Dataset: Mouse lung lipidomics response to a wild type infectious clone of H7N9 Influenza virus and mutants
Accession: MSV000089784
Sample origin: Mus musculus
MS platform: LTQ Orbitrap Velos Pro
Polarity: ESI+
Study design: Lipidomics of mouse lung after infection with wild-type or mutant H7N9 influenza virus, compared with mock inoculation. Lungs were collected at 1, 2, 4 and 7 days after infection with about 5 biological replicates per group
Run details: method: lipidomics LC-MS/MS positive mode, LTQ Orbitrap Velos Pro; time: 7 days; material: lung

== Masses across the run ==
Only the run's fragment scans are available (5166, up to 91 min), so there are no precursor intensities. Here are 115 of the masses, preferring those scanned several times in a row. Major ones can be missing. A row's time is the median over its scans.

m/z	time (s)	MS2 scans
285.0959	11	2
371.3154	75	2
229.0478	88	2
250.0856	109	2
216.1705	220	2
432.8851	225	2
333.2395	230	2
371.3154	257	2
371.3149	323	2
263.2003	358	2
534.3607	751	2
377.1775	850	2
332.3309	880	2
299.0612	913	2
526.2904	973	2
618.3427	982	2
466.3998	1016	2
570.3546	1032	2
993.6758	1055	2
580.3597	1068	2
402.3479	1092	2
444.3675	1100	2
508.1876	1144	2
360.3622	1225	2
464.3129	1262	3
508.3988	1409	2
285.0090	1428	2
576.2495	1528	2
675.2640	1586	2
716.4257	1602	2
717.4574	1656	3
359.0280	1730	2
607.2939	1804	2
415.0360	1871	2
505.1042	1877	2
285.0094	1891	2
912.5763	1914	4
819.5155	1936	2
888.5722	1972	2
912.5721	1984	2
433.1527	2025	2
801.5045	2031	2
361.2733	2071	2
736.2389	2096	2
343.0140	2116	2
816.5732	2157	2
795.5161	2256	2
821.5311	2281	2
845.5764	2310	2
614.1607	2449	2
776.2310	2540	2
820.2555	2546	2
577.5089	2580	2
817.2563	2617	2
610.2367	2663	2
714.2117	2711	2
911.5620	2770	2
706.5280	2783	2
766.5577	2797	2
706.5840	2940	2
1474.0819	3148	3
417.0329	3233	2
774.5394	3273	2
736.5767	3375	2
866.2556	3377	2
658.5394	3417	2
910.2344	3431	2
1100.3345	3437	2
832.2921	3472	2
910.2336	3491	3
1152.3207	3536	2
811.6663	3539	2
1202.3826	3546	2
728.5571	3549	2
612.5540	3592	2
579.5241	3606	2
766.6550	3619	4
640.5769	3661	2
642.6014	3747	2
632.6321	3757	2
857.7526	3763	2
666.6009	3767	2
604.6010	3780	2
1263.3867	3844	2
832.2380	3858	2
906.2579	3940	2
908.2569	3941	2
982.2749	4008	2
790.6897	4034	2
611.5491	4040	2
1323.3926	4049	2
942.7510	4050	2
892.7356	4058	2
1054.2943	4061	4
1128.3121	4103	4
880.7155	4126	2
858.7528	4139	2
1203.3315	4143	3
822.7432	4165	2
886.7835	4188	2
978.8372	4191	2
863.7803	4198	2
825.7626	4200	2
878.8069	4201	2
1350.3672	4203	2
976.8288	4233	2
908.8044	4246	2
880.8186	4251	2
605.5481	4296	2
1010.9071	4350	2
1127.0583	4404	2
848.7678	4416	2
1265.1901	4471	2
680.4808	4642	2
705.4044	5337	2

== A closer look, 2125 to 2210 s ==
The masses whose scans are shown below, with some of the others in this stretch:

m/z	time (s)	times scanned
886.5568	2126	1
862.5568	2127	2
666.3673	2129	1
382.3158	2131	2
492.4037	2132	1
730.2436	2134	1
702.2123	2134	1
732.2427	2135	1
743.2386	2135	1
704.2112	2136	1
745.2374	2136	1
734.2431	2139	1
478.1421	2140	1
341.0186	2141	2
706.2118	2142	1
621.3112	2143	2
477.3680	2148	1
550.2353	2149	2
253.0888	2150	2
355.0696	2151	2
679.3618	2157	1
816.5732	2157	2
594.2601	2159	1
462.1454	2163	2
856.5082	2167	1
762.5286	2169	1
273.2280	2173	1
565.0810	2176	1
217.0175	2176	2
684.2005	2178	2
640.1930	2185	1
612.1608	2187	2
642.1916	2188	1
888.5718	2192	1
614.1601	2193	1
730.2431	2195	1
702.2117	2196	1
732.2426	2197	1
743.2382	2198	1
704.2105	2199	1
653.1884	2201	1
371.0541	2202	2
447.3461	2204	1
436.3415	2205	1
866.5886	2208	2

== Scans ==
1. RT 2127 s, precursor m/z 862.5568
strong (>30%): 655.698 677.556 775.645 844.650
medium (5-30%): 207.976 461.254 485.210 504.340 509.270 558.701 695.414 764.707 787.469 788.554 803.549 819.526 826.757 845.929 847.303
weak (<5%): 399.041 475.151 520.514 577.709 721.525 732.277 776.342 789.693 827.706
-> Ion formula probably C48H81NO10P+. Much of the strong signal is not assigned to this ion.

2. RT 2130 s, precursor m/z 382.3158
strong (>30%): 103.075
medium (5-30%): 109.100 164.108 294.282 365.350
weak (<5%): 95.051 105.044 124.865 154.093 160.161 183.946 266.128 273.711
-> Fragments with one fitting formula: 109.100 C8H13+, 103.075 C5H11O2+.

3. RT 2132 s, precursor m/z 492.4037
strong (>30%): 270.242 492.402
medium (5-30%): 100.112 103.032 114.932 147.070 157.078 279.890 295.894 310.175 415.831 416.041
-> Fragments with one fitting formula: 100.112 C6H14N+. Candidate ion formulas, none certain: C30H54NO4+ 0.42.

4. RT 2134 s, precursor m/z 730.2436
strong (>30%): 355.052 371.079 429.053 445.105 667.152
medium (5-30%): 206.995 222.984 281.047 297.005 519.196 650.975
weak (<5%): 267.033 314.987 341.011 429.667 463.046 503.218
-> Candidate ion formulas, none certain: C34H40N3O15+ 0.13.

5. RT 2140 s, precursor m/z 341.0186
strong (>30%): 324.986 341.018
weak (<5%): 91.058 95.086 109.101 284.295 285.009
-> Candidate ion formulas, none certain: C12H15Cl2O7+ 0.12.

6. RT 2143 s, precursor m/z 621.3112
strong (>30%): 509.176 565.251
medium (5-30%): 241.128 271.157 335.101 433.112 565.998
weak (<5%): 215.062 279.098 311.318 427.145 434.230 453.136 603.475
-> Ion formula C33H51O7P2+; adduct and structure open. A better scan would help confirm this.

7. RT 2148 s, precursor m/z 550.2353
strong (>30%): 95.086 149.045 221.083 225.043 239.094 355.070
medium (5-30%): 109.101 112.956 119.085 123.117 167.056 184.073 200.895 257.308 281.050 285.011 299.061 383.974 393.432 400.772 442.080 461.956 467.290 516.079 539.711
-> Fragments with one fitting formula: 149.045 C5H9O5+, 123.117 C9H15+, 119.085 C9H11+, 109.101 C8H13+, 95.086 C7H11+.

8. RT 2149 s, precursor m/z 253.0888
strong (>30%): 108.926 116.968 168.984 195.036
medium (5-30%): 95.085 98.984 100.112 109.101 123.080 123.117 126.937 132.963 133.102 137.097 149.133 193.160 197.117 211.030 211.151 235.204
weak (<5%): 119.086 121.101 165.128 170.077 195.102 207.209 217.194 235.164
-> Fragments with one fitting formula: 149.133 C11H17+, 137.097 C9H13O+, 123.117 C9H15+, 123.080 C8H11O+, 109.101 C8H13+, 95.085 C7H11+.

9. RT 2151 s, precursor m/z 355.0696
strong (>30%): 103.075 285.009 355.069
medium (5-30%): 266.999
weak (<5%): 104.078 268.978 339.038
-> Reads as siloxane background ion.

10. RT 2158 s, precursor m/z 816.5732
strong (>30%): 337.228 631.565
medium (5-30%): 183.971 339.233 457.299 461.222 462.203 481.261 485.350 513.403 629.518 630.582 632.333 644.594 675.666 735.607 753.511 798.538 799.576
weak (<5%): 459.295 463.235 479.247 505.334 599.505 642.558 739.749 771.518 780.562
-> Fragments are those of a phosphatidylserine. Mass fits PS 38:2, C44H82NO10P, as [M+H]+. Sum composition; the individual chains are not resolved.
Annotated peaks: 630.582 = C41H76NO3+; 631.565 = C41H75O4+; 771.518 = C42H76O10P+ (loss of C2H7N); 798.538 = C44H79O10P+•

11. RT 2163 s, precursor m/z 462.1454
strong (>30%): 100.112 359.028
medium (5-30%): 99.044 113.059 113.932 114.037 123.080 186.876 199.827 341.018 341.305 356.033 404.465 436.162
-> Fragments with one fitting formula: 100.112 C6H14N+, 99.044 C5H7O2+.

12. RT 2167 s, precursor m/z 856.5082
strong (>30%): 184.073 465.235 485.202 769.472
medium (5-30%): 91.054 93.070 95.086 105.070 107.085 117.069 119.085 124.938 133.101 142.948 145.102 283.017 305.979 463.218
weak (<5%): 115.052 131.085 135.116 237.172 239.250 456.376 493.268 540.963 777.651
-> Fragments with one fitting formula: 133.101 C10H13+, 119.085 C9H11+, 117.069 C9H9+, 107.085 C8H11+, 105.070 C8H9+, 95.086 C7H11+, 93.070 C7H9+, 91.054 C7H7+.

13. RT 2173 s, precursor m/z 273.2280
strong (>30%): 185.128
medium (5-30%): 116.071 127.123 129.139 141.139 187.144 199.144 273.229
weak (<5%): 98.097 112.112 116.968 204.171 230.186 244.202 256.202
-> C13H29N4O2+; most likely C13H28N4O2 as [M+H]+. No structure assigned.
Annotated peaks: 98.097 = C6H12N+; 116.071 = C5H10NO2+; 127.123 = C7H15N2+; 129.139 = C7H17N2+; 141.139 = C8H17N2+; 185.128 = C9H17N2O2+ (loss of C4H12N2); 187.144 = C9H19N2O2+ (loss of C4H10N2); 199.144 = C10H19N2O2+ (loss of C3H10N2); 230.186 = C11H24N3O2+ (loss of C2H5N); 273.229 = C13H29N4O2+ (precursor)

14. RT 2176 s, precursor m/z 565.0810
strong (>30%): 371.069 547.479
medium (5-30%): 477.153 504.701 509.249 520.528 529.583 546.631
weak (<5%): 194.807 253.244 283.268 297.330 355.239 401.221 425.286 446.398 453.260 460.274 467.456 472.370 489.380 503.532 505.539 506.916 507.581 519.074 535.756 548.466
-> Tentatively dTDP-D-glucose, Cc1cn(C2CC(O)C(COP(=O)(O)OP(=O)(O)OC3OC(CO)C(O)C(O)C3O)O2)c(=O)[nH]c1=O or a related isomer (C16H26N2O16P2, [M+H]+).
Annotated peaks: 371.069 = C7H20N2O13P+

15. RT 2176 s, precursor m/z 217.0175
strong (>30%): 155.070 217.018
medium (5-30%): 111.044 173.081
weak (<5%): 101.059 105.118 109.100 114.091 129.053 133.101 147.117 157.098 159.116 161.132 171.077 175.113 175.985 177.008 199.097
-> Fragments with one fitting formula: 111.044 C6H7O2+.

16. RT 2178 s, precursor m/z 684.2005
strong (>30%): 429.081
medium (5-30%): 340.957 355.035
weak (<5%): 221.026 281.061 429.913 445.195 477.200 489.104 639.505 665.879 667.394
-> Reads as siloxane background ion. A better scan would help confirm this.

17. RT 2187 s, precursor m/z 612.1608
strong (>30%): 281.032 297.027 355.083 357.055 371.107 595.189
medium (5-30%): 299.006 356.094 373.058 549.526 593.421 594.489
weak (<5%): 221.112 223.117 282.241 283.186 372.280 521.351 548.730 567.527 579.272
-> Reads as siloxane background ion. A better scan would help confirm this.

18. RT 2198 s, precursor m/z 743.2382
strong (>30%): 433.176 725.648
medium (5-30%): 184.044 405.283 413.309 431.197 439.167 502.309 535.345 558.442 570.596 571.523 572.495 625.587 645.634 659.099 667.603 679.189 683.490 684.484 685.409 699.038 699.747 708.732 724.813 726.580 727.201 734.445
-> Ion formula probably C33H43O19+. A better scan would help confirm this.

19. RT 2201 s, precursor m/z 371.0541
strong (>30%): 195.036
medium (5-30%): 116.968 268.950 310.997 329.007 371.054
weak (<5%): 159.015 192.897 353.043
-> Reads as metal adduct ion.

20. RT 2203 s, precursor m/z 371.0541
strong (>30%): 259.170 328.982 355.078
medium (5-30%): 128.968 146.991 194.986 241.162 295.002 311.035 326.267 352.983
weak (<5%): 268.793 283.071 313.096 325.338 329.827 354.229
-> Reads as metal adduct ion. A better scan would help confirm this.

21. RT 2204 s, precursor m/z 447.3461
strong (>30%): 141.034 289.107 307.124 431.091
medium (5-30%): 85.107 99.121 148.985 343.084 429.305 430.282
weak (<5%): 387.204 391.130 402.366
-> Ion formula probably C28H47O4+. Much of the strong signal is not assigned to this ion.

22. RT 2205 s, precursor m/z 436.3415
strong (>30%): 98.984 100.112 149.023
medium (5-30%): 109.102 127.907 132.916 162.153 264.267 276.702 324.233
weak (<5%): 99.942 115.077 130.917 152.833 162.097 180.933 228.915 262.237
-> Fragments with one fitting formula: 109.102 C8H13+, 100.112 C6H14N+.

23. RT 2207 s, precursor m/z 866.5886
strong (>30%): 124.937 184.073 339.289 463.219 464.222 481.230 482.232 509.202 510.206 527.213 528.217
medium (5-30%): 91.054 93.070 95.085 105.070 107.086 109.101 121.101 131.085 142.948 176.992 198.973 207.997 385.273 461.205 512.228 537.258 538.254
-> Ion formula probably C48H85NO10P+.

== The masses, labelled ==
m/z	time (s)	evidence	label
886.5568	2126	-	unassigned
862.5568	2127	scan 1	tentatively C48H81NO10P+ (the spectrum may be mixed)
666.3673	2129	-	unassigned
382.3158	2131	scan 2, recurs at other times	unassigned (perhaps background, or a peak's tail)
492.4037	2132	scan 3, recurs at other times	unassigned (perhaps background, or a peak's tail)
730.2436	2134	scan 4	unassigned
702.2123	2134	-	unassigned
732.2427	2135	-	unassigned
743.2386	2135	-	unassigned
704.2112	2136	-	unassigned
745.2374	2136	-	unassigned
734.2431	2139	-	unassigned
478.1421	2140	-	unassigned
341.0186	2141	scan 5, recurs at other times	unassigned (perhaps background, or a peak's tail)
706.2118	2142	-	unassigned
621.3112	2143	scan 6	probably C33H51O7P2+
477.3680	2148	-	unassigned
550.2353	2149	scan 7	unassigned
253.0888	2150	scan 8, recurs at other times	unassigned (perhaps background, or a peak's tail)
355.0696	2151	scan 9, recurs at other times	probably a siloxane background ion (perhaps background, or a peak's tail)
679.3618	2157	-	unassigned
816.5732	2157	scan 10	PS 38:2, C44H82NO10P [M+H]+
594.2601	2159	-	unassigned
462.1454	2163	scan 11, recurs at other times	unassigned (perhaps background, or a peak's tail)
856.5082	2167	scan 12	unassigned
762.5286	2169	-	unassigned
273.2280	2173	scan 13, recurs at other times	probably C13H28N4O2 [M+H]+ (perhaps background, or a peak's tail)
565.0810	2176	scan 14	tentatively dTDP-D-glucose or an isomer, C16H26N2O16P2 [M+H]+
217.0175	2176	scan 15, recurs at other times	unassigned (perhaps background, or a peak's tail)
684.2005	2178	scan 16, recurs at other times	probably a siloxane background ion (perhaps background, or a peak's tail)
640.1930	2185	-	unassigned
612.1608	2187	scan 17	probably a siloxane background ion
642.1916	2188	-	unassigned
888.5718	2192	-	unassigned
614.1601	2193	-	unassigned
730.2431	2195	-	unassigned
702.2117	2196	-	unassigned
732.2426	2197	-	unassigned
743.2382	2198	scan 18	tentatively C33H43O19+
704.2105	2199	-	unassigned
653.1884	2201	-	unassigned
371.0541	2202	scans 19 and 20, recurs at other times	probably a metal adduct ion (perhaps background, or a peak's tail)
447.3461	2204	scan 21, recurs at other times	tentatively C28H47O4+ (the spectrum may be mixed) (perhaps background, or a peak's tail)
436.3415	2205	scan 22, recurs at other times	unassigned (perhaps background, or a peak's tail)
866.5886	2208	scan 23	tentatively C48H85NO10P+